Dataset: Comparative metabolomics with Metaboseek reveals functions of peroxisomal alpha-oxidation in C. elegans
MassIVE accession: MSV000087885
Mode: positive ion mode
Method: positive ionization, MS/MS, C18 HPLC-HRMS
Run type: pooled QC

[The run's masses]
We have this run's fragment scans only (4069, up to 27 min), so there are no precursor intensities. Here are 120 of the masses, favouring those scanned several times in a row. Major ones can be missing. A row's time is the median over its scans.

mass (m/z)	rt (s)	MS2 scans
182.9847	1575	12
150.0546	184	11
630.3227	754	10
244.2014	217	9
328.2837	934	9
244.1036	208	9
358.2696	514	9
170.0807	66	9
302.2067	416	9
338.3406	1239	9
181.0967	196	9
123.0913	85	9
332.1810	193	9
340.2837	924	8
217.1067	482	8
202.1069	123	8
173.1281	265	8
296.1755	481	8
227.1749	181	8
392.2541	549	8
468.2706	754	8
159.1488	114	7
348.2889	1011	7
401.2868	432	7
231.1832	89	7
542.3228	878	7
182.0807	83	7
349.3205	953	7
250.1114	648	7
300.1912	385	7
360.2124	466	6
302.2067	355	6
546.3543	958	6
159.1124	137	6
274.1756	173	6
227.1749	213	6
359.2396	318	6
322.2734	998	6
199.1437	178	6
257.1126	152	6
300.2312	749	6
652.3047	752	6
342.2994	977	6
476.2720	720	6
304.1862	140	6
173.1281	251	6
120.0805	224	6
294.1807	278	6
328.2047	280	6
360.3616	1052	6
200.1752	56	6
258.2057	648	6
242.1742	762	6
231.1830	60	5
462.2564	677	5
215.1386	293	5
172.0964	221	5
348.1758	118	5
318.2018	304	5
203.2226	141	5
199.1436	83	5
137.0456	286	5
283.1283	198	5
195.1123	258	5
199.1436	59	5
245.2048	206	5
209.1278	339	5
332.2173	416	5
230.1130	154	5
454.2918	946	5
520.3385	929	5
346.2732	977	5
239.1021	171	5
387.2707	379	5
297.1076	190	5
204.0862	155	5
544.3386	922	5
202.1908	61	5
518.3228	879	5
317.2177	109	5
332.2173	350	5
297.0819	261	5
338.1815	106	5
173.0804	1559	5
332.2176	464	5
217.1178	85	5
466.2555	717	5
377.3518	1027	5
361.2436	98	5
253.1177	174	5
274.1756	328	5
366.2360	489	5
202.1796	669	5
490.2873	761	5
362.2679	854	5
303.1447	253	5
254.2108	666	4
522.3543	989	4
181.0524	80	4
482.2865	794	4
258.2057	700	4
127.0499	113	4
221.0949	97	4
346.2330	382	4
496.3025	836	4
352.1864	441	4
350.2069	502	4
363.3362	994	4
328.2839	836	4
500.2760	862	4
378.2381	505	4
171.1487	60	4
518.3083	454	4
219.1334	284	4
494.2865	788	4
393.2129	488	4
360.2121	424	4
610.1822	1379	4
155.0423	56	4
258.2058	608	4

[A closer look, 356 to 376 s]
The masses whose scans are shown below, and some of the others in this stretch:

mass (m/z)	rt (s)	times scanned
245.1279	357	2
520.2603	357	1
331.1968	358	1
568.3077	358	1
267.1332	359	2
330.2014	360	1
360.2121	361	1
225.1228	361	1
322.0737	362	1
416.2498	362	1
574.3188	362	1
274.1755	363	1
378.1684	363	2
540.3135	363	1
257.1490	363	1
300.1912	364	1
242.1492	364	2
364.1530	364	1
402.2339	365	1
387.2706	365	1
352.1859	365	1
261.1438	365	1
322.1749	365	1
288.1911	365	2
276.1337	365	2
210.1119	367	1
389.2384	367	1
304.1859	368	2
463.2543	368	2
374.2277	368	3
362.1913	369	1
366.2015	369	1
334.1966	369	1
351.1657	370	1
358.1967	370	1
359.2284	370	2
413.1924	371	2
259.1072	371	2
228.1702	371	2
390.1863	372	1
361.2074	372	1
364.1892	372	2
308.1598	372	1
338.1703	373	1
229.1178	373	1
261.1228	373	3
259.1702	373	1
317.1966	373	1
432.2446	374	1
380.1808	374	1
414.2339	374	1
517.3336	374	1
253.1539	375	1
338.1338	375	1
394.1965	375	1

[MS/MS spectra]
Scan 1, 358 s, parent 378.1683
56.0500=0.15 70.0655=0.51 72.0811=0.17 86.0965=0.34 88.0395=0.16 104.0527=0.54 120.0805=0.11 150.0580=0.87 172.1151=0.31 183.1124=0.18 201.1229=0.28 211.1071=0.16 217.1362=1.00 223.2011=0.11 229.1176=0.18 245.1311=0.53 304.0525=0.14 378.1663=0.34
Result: Likely formula C15H27N3O6S ([M+H]+, ion C15H28N3O6S+). Confidence 0.82.
Peak assignments:
- 56.0500 C3H6N+
- 70.0655 C4H8N+
- 72.0811 C4H10N+
- 86.0965 C5H12N+
- 88.0395 C3H6NO2+
- 104.0527 C4H10NS+
- 120.0805 C8H10N+
- 150.0580 C5H12NO2S+
- 172.1151 C9H18NS+
- 183.1124 C9H15N2O2+
- 201.1229 C9H17N2O3+
- 211.1071 C10H15N2O3+
- 217.1362 C10H21N2OS+
- 229.1176 C10H17N2O4+
- 245.1311 C11H21N2O2S+
- 378.1663 C15H28N3O6S+ (precursor)
Ranked candidates for C15H27N3O6S [M+H]+:
- 0.08 Met-Leu-Asp, CSCCC(N)C(=O)NC(CC(C)C)C(=O)NC(CC(=O)O)C(=O)O
- 0.07 Asp-Leu-Met, CSCCC(NC(=O)C(CC(C)C)NC(=O)C(N)CC(=O)O)C(=O)O
- 0.05 Val-Glu-Met, CSCCC(NC(=O)C(CCC(=O)O)NC(=O)C(N)C(C)C)C(=O)O
- 0.05 Ile-Asp-Met, CCC(C)C(N)C(=O)NC(CC(=O)O)C(=O)NC(CCSC)C(=O)O
- 0.04 Leu-Asp-Met, CSCCC(NC(=O)C(CC(=O)O)NC(=O)C(N)CC(C)C)C(=O)O
- 0.71 not listed

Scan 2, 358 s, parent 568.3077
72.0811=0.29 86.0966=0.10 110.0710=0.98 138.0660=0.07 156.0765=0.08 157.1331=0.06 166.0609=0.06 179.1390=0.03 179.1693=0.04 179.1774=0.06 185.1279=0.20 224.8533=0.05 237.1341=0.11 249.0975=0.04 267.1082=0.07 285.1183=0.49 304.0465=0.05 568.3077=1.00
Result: Tentative composition C25H42N7O8+. Confidence 0.57.
Peak assignments:
- 72.0811 C4H10N+
- 86.0966 C5H12N+
- 110.0710 C5H8N3+
- 138.0660 C6H8N3O+
- 156.0765 C6H10N3O2+
- 157.1331 C8H17N2O+
- 166.0609 C7H8N3O2+
- 185.1279 C9H17N2O2+
- 237.1341 C11H17N4O2+
- 267.1082 C11H15N4O4+
- 285.1183 C11H17N4O5+
- 568.3077 C25H42N7O8+ (precursor)

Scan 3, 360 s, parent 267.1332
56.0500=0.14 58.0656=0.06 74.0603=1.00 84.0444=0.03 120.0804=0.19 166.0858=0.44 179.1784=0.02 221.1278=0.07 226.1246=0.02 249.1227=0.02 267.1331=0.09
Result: H-Thr-Phe-OH, C13H18N2O4, [M+H]+, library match (level 2). SMILES CC(O)C(N)C(=O)NC(Cc1ccccc1)C(=O)O No standard was run, so an isomer is possible. Belongs to Carboxylic acids and derivatives.
Peak assignments:
- 56.0500 C3H6N+
- 58.0656 C3H8N+
- 74.0603 C3H8NO+
- 84.0444 C4H6NO+
- 120.0804 C8H10N+ phenylalanine immonium
- 166.0858 C9H12NO2+ from *NC(Cc1ccccc1)C(=O)O
- 221.1278 C12H17N2O2+ (CH2O2 lost)
- 249.1227 C13H17N2O3+ (H2O lost)
- 267.1331 C13H19N2O4+ (precursor)

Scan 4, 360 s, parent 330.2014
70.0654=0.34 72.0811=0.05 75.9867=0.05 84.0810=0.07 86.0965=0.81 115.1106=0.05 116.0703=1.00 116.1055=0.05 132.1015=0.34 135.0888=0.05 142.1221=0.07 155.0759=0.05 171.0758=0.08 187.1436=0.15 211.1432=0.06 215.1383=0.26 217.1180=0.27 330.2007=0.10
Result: Tentatively Ile-Thr-Pro, CCC(C)C(N)C(=O)NC(C(=O)N1CCCC1C(=O)O)C(C)O or a related isomer (C15H27N3O5, [M+H]+). Confidence 0.50. Class: Carboxylic acids and derivatives.
Peak assignments:
- 70.0654 C4H8N+
- 72.0811 C4H10N+
- 84.0810 C5H10N+
- 86.0965 C5H12N+
- 115.1106 C7H15O+
- 116.0703 C5H10NO2+
- 132.1015 C6H14NO2+
- 142.1221 C8H16NO+
- 171.0758 C7H11N2O3+
- 187.1436 C9H19N2O2+
- 211.1432 C11H19N2O2+
- 215.1383 C10H19N2O3+
- 217.1180 C9H17N2O4+
- 330.2007 C15H28N3O5+ (precursor)
Ranked candidates for C15H27N3O5 [M+H]+:
- 0.09 Ile-Thr-Pro, CCC(C)C(N)C(=O)NC(C(=O)N1CCCC1C(=O)O)C(C)O
- 0.07 Leu-Thr-Pro, CC(C)CC(N)C(=O)NC(C(=O)N1CCCC1C(=O)O)C(C)O
- 0.84 not listed

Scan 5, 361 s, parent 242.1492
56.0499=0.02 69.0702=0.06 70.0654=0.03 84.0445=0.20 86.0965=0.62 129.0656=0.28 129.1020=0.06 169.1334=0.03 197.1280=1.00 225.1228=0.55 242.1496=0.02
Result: Tentatively CC(C)CC1NC(=O)C(CCC(N)=O)NC1=O or a related isomer (C11H19N3O3, [M+H]+). Confidence 0.64. Class: Carboxylic acids and derivatives.
Peak assignments:
- 69.0702 C5H9+
- 84.0445 C4H6NO+
- 86.0965 C5H12N+
- 129.0656 C5H9N2O2+
- 129.1020 C6H13N2O+
- 197.1280 C10H17N2O2+ (CH3NO lost)
- 225.1228 C11H17N2O3+ (NH3 lost)
- 242.1496 C11H20N3O3+ (precursor)

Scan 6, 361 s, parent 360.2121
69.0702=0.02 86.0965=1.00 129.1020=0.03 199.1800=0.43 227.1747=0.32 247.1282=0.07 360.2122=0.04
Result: Likely formula C16H29N3O6 ([M+H]+, ion C16H30N3O6+). Confidence 1.00.
Peak assignments:
- 86.0965 C5H12N+
- 199.1800 C11H23N2O+
- 227.1747 C12H23N2O2+
- 247.1282 C10H19N2O5+
- 360.2122 C16H30N3O6+ (precursor)
Ranked candidates for C16H29N3O6 [M+H]+:
- 0.11 Ile-Ile-Asp, CCC(C)C(N)C(=O)NC(C(=O)NC(CC(=O)O)C(=O)O)C(C)CC
- 0.09 Ile-Leu-Asp, CCC(C)C(N)C(=O)NC(CC(C)C)C(=O)NC(CC(=O)O)C(=O)O
- 0.08 Leu-Ile-Asp, CCC(C)C(NC(=O)C(N)CC(C)C)C(=O)NC(CC(=O)O)C(=O)O
- 0.06 Leu-Leu-Asp, CC(C)CC(N)C(=O)NC(CC(C)C)C(=O)NC(CC(=O)O)C(=O)O
- 0.66 not listed

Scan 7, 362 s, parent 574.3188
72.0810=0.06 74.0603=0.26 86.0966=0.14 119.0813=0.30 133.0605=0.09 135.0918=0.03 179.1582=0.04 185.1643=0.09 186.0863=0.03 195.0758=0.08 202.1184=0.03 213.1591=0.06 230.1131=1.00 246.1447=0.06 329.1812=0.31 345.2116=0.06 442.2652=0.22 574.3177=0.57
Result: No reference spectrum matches. No confident formula. By mass alone: 119.0813 C4H11N2O2+, 86.0966 C5H12N+, 74.0603 C3H8NO+, 72.0810 C4H10N+.

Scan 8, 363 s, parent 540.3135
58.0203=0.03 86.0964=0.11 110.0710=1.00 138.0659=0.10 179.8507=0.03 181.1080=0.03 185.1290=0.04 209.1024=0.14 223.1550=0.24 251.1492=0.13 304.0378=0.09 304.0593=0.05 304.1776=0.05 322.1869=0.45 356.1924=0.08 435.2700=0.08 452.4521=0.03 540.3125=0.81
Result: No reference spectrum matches. No confident formula. By mass alone: 138.0659 C6H8N3O+, 110.0710 C5H8N3+, 86.0964 C5H12N+. Often a marker: 110.0710 (histidine immonium); isomers are possible.

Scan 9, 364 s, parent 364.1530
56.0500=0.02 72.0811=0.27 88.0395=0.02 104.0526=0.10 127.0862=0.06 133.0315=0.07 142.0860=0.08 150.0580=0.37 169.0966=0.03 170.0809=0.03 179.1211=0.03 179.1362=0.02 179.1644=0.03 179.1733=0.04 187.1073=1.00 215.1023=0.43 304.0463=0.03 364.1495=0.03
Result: Tentatively Asp-Val-Met, CSCCC(NC(=O)C(NC(=O)C(N)CC(=O)O)C(C)C)C(=O)O or a related isomer (C14H25N3O6S, [M+H]+). Confidence 0.64. Class: Polypeptides.
Peak assignments:
- 72.0811 C4H10N+
- 104.0526 C4H10NS+
- 127.0862 C6H11N2O+
- 133.0315 C5H9O2S+
- 142.0860 C7H12NO2+
- 150.0580 C5H12NO2S+
- 187.1073 C8H15N2O3+
- 215.1023 C9H15N2O4+
- 364.1495 C14H26N3O6S+ (precursor)

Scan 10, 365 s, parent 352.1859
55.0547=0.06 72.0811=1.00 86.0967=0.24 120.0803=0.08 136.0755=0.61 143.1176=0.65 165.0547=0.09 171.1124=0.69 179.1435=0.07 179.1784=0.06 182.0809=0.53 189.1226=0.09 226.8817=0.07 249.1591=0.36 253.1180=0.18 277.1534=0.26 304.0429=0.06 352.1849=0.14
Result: Tentatively Val-Ala-Tyr, CC(NC(=O)C(N)C(C)C)C(=O)NC(Cc1ccc(O)cc1)C(=O)O or a related isomer (C17H25N3O5, [M+H]+). Confidence 0.52. Class: Polypeptides.
Peak assignments:
- 55.0547 C4H7+
- 72.0811 C4H10N+
- 86.0967 C5H12N+
- 120.0803 C8H10N+
- 136.0755 C8H10NO+
- 143.1176 C7H15N2O+
- 165.0547 C9H9O3+
- 171.1124 C8H15N2O2+
- 179.1435 C12H19O+
- 179.1784 C13H23+
- 182.0809 C9H12NO3+
- 189.1226 C8H17N2O3+
- 249.1591 C14H21N2O2+
- 253.1180 C12H17N2O4+ (C5H9NO lost)
- 277.1534 C15H21N2O3+ (C2H5NO2 lost)
- 352.1849 C17H26N3O5+ (precursor)

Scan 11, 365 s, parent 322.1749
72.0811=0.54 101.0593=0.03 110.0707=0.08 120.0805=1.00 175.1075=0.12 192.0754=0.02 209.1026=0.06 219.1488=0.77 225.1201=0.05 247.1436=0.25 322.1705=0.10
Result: [M+H]+ of C16H23N3O4; probably Phe-Val-Gly, CC(C)C(NC(=O)C(N)Cc1ccccc1)C(=O)NCC(=O)O or a near isomer. Confidence 0.71. Class: Polypeptides.
Peak assignments:
- 72.0811 C4H10N+
- 110.0707 C5H8N3+
- 120.0805 C8H10N+
- 175.1075 C7H15N2O3+
- 219.1488 C13H19N2O+
- 247.1436 C14H19N2O2+ (C2H5NO2 lost)

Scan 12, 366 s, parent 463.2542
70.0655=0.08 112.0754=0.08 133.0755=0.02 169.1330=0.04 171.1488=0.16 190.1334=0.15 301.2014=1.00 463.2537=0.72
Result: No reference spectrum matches. Candidate ion formulas, none certain: C23H35N4O6+ 0.51. Top candidate: [M+H]+ of C23H34N4O6. Under C23H35N4O6+: peaks explained: 301.2014 C17H25N4O+, 190.1334 C11H16N3+, 171.1488 C9H19N2O+, 112.0754 C6H10NO+, 70.0655 C4H8N+. Precursor loses C6H10O5 to 301.2014.

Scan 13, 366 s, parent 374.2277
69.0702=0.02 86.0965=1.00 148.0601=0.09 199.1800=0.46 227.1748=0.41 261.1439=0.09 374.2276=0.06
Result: Tentatively Ile-Ile-Glu, CCC(C)C(N)C(=O)NC(C(=O)NC(CCC(=O)O)C(=O)O)C(C)CC or a related isomer (C17H31N3O6, [M+H]+). Confidence 0.51.
Peak assignments:
- 86.0965 C5H12N+
- 148.0601 C5H10NO4+
- 199.1800 C11H23N2O+
- 227.1748 C12H23N2O2+
- 261.1439 C11H21N2O5+
- 374.2276 C17H32N3O6+ (precursor)
Ranked candidates for C17H31N3O6 [M+H]+:
- 0.16 Ile-Ile-Glu, CCC(C)C(N)C(=O)NC(C(=O)NC(CCC(=O)O)C(=O)O)C(C)CC
- 0.10 Leu-Leu-Glu, CC(C)CC(N)C(=O)NC(CC(C)C)C(=O)NC(CCC(=O)O)C(=O)O
- 0.07 Ile-Leu-Glu, CCC(C)C(N)C(=O)NC(CC(C)C)C(=O)NC(CCC(=O)O)C(=O)O
- 0.05 Leu-Ile-Glu, CCC(C)C(NC(=O)C(N)CC(C)C)C(=O)NC(CCC(=O)O)C(=O)O
- 0.62 not listed

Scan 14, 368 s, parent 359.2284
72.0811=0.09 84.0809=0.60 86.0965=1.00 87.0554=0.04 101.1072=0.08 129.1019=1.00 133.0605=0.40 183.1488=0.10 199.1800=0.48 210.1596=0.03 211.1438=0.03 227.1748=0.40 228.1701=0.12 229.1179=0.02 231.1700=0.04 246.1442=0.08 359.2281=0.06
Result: Tentatively Ile-Leu-Asn, CCC(C)C(N)C(=O)NC(CC(C)C)C(=O)NC(CC(N)=O)C(=O)O or a related isomer (C16H30N4O5, [M+H]+). Confidence 0.51. Class: Polypeptides.
Peak assignments:
- 72.0811 C4H10N+
- 84.0809 C5H10N+
- 86.0965 C5H12N+
- 87.0554 C3H7N2O+
- 101.1072 C5H13N2+
- 129.1019 C6H13N2O+
- 133.0605 C4H9N2O3+
- 183.1488 C10H19N2O+
- 199.1800 C11H23N2O+
- 227.1748 C12H23N2O2+
- 228.1701 C11H22N3O2+
- 246.1442 C10H20N3O4+
- 359.2281 C16H31N4O5+ (precursor)
Ranked candidates for C16H30N4O5 [M+H]+:
- 0.05 Ile-Leu-Asn, CCC(C)C(N)C(=O)NC(CC(C)C)C(=O)NC(CC(N)=O)C(=O)O
- 0.04 Leu-Ile-Asn, CCC(C)C(NC(=O)C(N)CC(C)C)C(=O)NC(CC(N)=O)C(=O)O
- 0.04 Leu-Leu-Asn, CC(C)CC(N)C(=O)NC(CC(C)C)C(=O)NC(CC(N)=O)C(=O)O
- 0.03 Ile-Ile-Asn, CCC(C)C(N)C(=O)NC(C(=O)NC(CC(N)=O)C(=O)O)C(C)CC
- 0.84 not listed

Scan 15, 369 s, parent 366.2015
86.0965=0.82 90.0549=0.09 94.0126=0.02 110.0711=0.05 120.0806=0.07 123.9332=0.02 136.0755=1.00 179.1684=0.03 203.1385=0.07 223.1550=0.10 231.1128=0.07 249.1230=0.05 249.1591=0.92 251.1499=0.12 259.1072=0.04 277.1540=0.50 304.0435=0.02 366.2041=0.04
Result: Tentatively Tyr-Leu-Ala, CC(C)CC(NC(=O)C(N)Cc1ccc(O)cc1)C(=O)NC(C)C(=O)O or a related isomer (C18H27N3O5, [M+H]+). Confidence 0.52.
Peak assignments:
- 86.0965 C5H12N+
- 90.0549 C3H8NO2+
- 110.0711 C5H8N3+
- 120.0806 C8H10N+
- 136.0755 C8H10NO+
- 203.1385 C9H19N2O3+
- 231.1128 C13H15N2O2+
- 249.1230 C13H17N2O3+
- 249.1591 C14H21N2O2+
- 277.1540 C15H21N2O3+ (C3H7NO2 lost)
- 366.2041 C18H28N3O5+ (precursor)
Ranked candidates for C18H27N3O5 [M+H]+:
- 0.08 Tyr-Leu-Ala, CC(C)CC(NC(=O)C(N)Cc1ccc(O)cc1)C(=O)NC(C)C(=O)O
- 0.03 Tyr-Ile-Ala, CCC(C)C(NC(=O)C(N)Cc1ccc(O)cc1)C(=O)NC(C)C(=O)O
- 0.89 not listed

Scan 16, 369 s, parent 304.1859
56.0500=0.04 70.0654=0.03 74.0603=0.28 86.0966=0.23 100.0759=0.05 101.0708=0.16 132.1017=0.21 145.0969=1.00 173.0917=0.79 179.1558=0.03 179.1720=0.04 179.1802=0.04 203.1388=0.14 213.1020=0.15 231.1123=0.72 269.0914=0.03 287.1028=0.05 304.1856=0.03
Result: Likely formula C13H25N3O5 ([M+H]+, ion C13H26N3O5+). Confidence 0.95.
Peak assignments:
- 74.0603 C3H8NO+
- 86.0966 C5H12N+
- 100.0759 C5H10NO+
- 101.0708 C4H9N2O+
- 132.1017 C6H14NO2+
- 145.0969 C6H13N2O2+
- 173.0917 C7H13N2O3+
- 203.1388 C9H19N2O3+
- 304.1856 C13H26N3O5+ (precursor)

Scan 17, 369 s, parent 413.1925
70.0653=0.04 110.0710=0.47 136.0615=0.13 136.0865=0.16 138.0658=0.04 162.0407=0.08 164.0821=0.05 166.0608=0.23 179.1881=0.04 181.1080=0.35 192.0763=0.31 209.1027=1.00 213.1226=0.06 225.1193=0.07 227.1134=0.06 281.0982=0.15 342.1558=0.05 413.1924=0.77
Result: Tentatively CC(N)C(=O)NC(Cc1cnc[nH]1)C(=O)NC(Cc1c[nH]c2ccccc12)C(=O)O or a related isomer (C20H24N6O4, [M+H]+). Confidence 0.64. Class: Polypeptides.
Peak assignments:
- 70.0653 C4H8N+
- 110.0710 C5H8N3+
- 136.0615 C5H6N5+
- 136.0865 C7H10N3+
- 138.0658 C6H8N3O+
- 162.0407 C6H4N5O+
- 164.0821 C8H10N3O+
- 166.0608 C7H8N3O2+
- 181.1080 C8H13N4O+
- 192.0763 C9H10N3O2+
- 209.1027 C9H13N4O2+
- 213.1226 C10H17N2O3+
- 227.1134 C9H15N4O3+
- 281.0982 C10H13N6O4+
- 342.1558 C17H20N5O3+ (C3H5NO lost)
- 413.1924 C20H25N6O4+ (precursor)

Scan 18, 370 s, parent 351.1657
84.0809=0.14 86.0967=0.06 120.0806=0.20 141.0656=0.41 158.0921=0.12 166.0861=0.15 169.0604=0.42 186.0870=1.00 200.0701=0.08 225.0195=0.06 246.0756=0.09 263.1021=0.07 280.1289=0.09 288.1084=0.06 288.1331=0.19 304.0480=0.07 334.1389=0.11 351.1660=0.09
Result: [M+H]+ of C16H22N4O5; probably Ala-Asn-Phe, CC(N)C(=O)NC(CC(N)=O)C(=O)NC(Cc1ccccc1)C(=O)O or a near isomer. Confidence 0.76.
Peak assignments:
- 84.0809 C5H10N+
- 86.0967 C5H12N+
- 120.0806 C8H10N+
- 141.0656 C6H9N2O2+
- 158.0921 C6H12N3O2+
- 166.0861 C9H12NO2+
- 169.0604 C7H9N2O3+
- 186.0870 C7H12N3O3+
- 200.0701 C12H10NO2+
- 246.0756 C13H12NO4+
- 263.1021 C13H15N2O4+ (C3H8N2O lost)
- 280.1289 C13H18N3O4+ (C3H5NO lost)
- 288.1331 C15H18N3O3+ (CH5NO2 lost)
- 334.1389 C16H20N3O5+ (NH3 lost)
- 351.1660 C16H23N4O5+ (precursor)

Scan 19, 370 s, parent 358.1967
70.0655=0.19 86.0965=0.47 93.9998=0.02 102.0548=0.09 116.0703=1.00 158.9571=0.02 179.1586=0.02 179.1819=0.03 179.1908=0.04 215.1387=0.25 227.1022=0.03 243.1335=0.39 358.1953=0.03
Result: Tentatively Ile-Glu-Pro, CCC(C)C(N)C(=O)NC(CCC(=O)O)C(=O)N1CCCC1C(=O)O or a related isomer (C16H27N3O6, [M+H]+). Confidence 0.52. Class: Carboxylic acids and derivatives.
Peak assignments:
- 70.0655 C4H8N+
- 86.0965 C5H12N+
- 102.0548 C4H8NO2+
- 116.0703 C5H10NO2+
- 215.1387 C10H19N2O3+
- 243.1335 C11H19N2O4+
- 358.1953 C16H28N3O6+ (precursor)
Ranked candidates for C16H27N3O6 [M+H]+:
- 0.26 Ile-Glu-Pro, CCC(C)C(N)C(=O)NC(CCC(=O)O)C(=O)N1CCCC1C(=O)O
- 0.08 Leu-Glu-Pro, CC(C)CC(N)C(=O)NC(CCC(=O)O)C(=O)N1CCCC1C(=O)O
- 0.66 not listed

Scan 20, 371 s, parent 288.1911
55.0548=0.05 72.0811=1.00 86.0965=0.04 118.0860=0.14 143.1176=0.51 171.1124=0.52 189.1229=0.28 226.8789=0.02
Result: Tentatively Val-Ala-Val, CC(NC(=O)C(N)C(C)C)C(=O)NC(C(=O)O)C(C)C or a related isomer (C13H25N3O4, [M+H]+). Confidence 0.53. Class: Polypeptides.
Peak assignments:
- 55.0548 C4H7+
- 72.0811 C4H10N+
- 86.0965 C5H12N+
- 118.0860 C5H12NO2+
- 143.1176 C7H15N2O+
- 171.1124 C8H15N2O2+
- 189.1229 C8H17N2O3+ (C5H9NO lost)

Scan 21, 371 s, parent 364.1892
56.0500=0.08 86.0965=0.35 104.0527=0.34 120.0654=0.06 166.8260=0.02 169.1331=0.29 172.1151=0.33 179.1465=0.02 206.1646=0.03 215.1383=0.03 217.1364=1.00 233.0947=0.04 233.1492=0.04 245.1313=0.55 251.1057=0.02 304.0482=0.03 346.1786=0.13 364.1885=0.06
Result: Likely formula C15H29N3O5S ([M+H]+, ion C15H30N3O5S+). Confidence 0.98.
Peak assignments:
- 56.0500 C3H6N+
- 86.0965 C5H12N+
- 104.0527 C4H10NS+
- 120.0654 C4H10NO3+
- 169.1331 C9H17N2O+
- 172.1151 C9H18NS+
- 217.1364 C10H21N2OS+
- 245.1313 C11H21N2O2S+
- 346.1786 C15H28N3O4S+ (H2O lost)
- 364.1885 C15H30N3O5S+ (precursor)

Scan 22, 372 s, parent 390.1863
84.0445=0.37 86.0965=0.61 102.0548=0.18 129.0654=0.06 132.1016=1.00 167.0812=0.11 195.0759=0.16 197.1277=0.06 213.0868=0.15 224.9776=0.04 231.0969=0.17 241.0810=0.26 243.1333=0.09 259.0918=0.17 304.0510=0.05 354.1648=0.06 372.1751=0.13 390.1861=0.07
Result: Tentatively Glu-Glu-Leu, CC(C)CC(NC(=O)C(CCC(=O)O)NC(=O)C(N)CCC(=O)O)C(=O)O or a related isomer (C16H27N3O8, [M+H]+). Confidence 0.52. Class: Polypeptides.
Peak assignments:
- 84.0445 C4H6NO+
- 86.0965 C5H12N+
- 102.0548 C4H8NO2+
- 129.0654 C5H9N2O2+
- 132.1016 C6H14NO2+
- 167.0812 C8H11N2O2+
- 195.0759 C9H11N2O3+
- 197.1277 C10H17N2O2+
- 213.0868 C9H13N2O4+
- 231.0969 C9H15N2O5+
- 241.0810 C10H13N2O5+
- 243.1333 C11H19N2O4+
- 259.0918 C10H15N2O6+
- 354.1648 C16H24N3O6+ (2 H2O lost)
- 372.1751 C16H26N3O7+ (H2O lost)
- 390.1861 C16H28N3O8+ (precursor)
Ranked candidates for C16H27N3O8 [M+H]+:
- 0.34 Glu-Glu-Leu, CC(C)CC(NC(=O)C(CCC(=O)O)NC(=O)C(N)CCC(=O)O)C(=O)O
- 0.10 Glu-Glu-Ile, CCC(C)C(NC(=O)C(CCC(=O)O)NC(=O)C(N)CCC(=O)O)C(=O)O
- 0.56 not listed

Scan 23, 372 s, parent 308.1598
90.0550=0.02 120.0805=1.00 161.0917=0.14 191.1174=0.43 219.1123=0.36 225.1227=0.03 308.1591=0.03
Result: Likely formula C15H21N3O4 ([M+H]+, ion C15H22N3O4+). Confidence 0.98. Class: Polypeptides.
Peak assignments:
- 120.0805 C8H10N+
- 161.0917 C6H13N2O3+
- 191.1174 C11H15N2O+
- 219.1123 C12H15N2O2+ (C3H7NO2 lost)
- 308.1591 C15H22N3O4+ (precursor)
Ranked candidates for C15H21N3O4 [M+H]+:
- 0.45 Phe-Ala-Ala, CC(NC(=O)C(C)NC(=O)C(N)Cc1ccccc1)C(=O)O
- 0.04 H-Ala-Phe-Ala-OH, CC(N)C(=O)NC(Cc1ccccc1)C(=O)NC(C)C(=O)O
- 0.51 not listed

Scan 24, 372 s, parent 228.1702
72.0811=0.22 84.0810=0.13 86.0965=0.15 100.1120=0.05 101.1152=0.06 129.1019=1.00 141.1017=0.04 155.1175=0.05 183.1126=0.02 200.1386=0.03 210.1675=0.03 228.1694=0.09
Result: The ion is C11H22N3O2+. Confidence 0.96. Class: Carboxylic acids and derivatives.
Peak assignments:
- 72.0811 C4H10N+
- 84.0810 C5H10N+
- 86.0965 C5H12N+
- 100.1120 C6H14N+
- 129.1019 C6H13N2O+ (C5H9NO lost)
- 141.1017 C7H13N2O+ (C4H9NO lost)
- 155.1175 C8H15N2O+ (C3H7NO lost)
- 228.1694 C11H22N3O2+ (precursor)

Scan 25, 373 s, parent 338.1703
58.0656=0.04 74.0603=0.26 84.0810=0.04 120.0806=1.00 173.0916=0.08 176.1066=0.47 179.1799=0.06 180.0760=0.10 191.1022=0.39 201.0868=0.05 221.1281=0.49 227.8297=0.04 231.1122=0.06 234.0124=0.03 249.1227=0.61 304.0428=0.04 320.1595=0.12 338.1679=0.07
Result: Tentatively Phe-Thr-Ala, CC(NC(=O)C(NC(=O)C(N)Cc1ccccc1)C(C)O)C(=O)O or a related isomer (C16H23N3O5, [M+H]+). Confidence 0.63.
Peak assignments:
- 74.0603 C3H8NO+
- 120.0806 C8H10N+
- 173.0916 C7H13N2O3+
- 176.1066 C11H14NO+
- 179.1799 C13H23+
- 180.0760 C8H10N3O2+
- 191.1022 C7H15N2O4+
- 201.0868 C8H13N2O4+
- 221.1281 C12H17N2O2+
- 231.1122 C13H15N2O2+
- 249.1227 C13H17N2O3+ (C3H7NO2 lost)
- 320.1595 C16H22N3O4+ (H2O lost)
- 338.1679 C16H24N3O5+ (precursor)

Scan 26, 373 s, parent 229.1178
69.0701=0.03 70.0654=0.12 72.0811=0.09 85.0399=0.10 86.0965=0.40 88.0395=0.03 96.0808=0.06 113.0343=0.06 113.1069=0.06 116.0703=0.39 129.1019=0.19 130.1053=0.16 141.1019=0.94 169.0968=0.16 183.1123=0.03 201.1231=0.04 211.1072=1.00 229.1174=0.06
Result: The ion is C10H17N2O4+. Confidence 1.00. Class: Carboxylic acids and derivatives.
Peak assignments:
- 70.0654 C4H8N+
- 72.0811 C4H10N+
- 85.0399 C3H5N2O+
- 86.0965 C5H12N+
- 96.0808 C6H10N+
- 113.0343 C4H5N2O2+
- 113.1069 C6H13N2+
- 116.0703 C5H10NO2+
- 129.1019 C6H13N2O+
- 141.1019 C7H13N2O+ (C3H4O3 lost)
- 169.0968 C8H13N2O2+ (C2H4O2 lost)
- 201.1231 C9H17N2O3+ (CO lost)
- 211.1072 C10H15N2O3+ (H2O lost)
- 229.1174 C10H17N2O4+ (precursor)

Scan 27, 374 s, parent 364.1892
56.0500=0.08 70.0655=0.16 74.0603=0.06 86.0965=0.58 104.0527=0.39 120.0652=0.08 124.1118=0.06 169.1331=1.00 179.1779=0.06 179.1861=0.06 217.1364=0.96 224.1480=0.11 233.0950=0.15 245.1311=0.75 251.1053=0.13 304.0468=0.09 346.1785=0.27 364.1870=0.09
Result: Likely formula C15H29N3O5S ([M+H]+, ion C15H30N3O5S+). Confidence 0.98.
Peak assignments:
- 56.0500 C3H6N+
- 70.0655 C4H8N+
- 74.0603 C3H8NO+
- 86.0965 C5H12N+
- 104.0527 C4H10NS+
- 120.0652 C4H10NO3+
- 124.1118 C8H14N+
- 169.1331 C9H17N2O+
- 217.1364 C10H21N2OS+
- 224.1480 C9H22NO5+
- 233.0950 C9H17N2O3S+
- 245.1311 C11H21N2O2S+
- 251.1053 C9H19N2O4S+
- 346.1785 C15H28N3O4S+ (H2O lost)
- 364.1870 C15H30N3O5S+ (precursor)

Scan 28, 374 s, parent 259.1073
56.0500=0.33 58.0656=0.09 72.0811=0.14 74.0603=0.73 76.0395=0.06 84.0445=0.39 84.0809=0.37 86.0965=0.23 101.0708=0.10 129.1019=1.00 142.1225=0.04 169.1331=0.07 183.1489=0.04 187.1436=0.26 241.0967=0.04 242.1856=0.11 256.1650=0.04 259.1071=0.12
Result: Tentative composition C14H15N2O3+. Confidence 0.57.
Peak assignments:
- 56.0500 C3H6N+
- 58.0656 C3H8N+
- 72.0811 C4H10N+
- 74.0603 C3H8NO+
- 76.0395 C2H6NO2+
- 84.0445 C4H6NO+
- 84.0809 C5H10N+
- 101.0708 C4H9N2O+
- 241.0967 C14H13N2O2+ (H2O lost)
- 259.1071 C14H15N2O3+ (precursor)

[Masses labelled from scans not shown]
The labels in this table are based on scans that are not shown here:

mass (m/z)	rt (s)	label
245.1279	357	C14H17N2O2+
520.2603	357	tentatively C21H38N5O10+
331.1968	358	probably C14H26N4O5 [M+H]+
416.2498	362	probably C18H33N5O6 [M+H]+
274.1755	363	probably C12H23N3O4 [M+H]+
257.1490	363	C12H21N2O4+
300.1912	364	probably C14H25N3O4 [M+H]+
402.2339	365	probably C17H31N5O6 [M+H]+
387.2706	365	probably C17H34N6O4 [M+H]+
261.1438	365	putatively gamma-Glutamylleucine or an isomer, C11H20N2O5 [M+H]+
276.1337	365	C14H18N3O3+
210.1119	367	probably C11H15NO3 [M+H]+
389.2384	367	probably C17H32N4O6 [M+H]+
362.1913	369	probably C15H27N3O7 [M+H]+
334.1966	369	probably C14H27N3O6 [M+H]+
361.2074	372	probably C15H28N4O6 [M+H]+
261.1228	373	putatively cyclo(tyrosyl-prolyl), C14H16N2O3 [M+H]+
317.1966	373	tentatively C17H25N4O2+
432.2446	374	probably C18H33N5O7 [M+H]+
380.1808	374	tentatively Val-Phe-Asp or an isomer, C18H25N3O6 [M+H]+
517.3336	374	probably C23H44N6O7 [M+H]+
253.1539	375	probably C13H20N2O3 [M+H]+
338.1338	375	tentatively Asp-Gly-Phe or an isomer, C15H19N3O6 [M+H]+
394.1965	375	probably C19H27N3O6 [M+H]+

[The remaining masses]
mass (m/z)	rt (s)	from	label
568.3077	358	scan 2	tentatively C25H42N7O8+
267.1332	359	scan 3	putatively H-Thr-Phe-OH, C13H18N2O4 [M+H]+
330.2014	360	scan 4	tentatively Ile-Thr-Pro or an isomer, C15H27N3O5 [M+H]+
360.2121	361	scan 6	probably C16H29N3O6 [M+H]+
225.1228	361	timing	probably [M+H-NH3]+ of the molecule that gives 242.1492 (tentatively CC(C)CC1NC(=O)C(CCC(N)=O)NC1=O or an isomer)
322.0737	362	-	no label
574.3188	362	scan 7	no label
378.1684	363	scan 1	probably C15H27N3O6S [M+H]+
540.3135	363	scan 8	no label
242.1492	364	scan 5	tentatively CC(C)CC1NC(=O)C(CCC(N)=O)NC1=O or an isomer, C11H19N3O3 [M+H]+
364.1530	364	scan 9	tentatively Asp-Val-Met or an isomer, C14H25N3O6S [M+H]+
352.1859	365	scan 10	tentatively Val-Ala-Tyr or an isomer, C17H25N3O5 [M+H]+
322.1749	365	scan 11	likely Phe-Val-Gly or an isomer, C16H23N3O4 [M+H]+
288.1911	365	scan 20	tentatively Val-Ala-Val or an isomer, C13H25N3O4 [M+H]+
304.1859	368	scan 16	probably C13H25N3O5 [M+H]+
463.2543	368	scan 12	no label
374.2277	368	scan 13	tentatively Ile-Ile-Glu or an isomer, C17H31N3O6 [M+H]+
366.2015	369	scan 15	tentatively Tyr-Leu-Ala or an isomer, C18H27N3O5 [M+H]+
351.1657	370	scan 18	likely Ala-Asn-Phe or an isomer, C16H22N4O5 [M+H]+
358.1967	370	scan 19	tentatively Ile-Glu-Pro or an isomer, C16H27N3O6 [M+H]+
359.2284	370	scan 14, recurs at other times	tentatively Ile-Leu-Asn or an isomer, C16H30N4O5 [M+H]+ (perhaps background, or a peak's tail)
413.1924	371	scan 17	tentatively CC(N)C(=O)NC(Cc1cnc[nH]1)C(=O)NC(Cc1c[nH]c2ccccc12)C(=O)O or an isomer, C20H24N6O4 [M+H]+
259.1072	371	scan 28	tentatively C14H15N2O3+
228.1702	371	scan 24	C11H22N3O2+
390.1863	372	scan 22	tentatively Glu-Glu-Leu or an isomer, C16H27N3O8 [M+H]+
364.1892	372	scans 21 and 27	probably C15H29N3O5S [M+H]+
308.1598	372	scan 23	probably C15H21N3O4 [M+H]+
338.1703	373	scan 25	tentatively Phe-Thr-Ala or an isomer, C16H23N3O5 [M+H]+
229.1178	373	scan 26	C10H17N2O4+
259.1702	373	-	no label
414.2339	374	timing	probably [M+H-H2O]+ of the molecule that gives 432.2446 (C18H33N5O7)

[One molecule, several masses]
- At 364 s, 2 masses probably come from one molecule, tentatively CC(C)CC1NC(=O)C(CCC(N)=O)NC1=O or an isomer (C11H19N3O3): 242.1492 [M+H]+ and 225.1228 [M+H-NH3]+.
- At 374 s, 2 masses probably come from one molecule, C18H33N5O7: 432.2446 [M+H]+ and 414.2339 [M+H-H2O]+.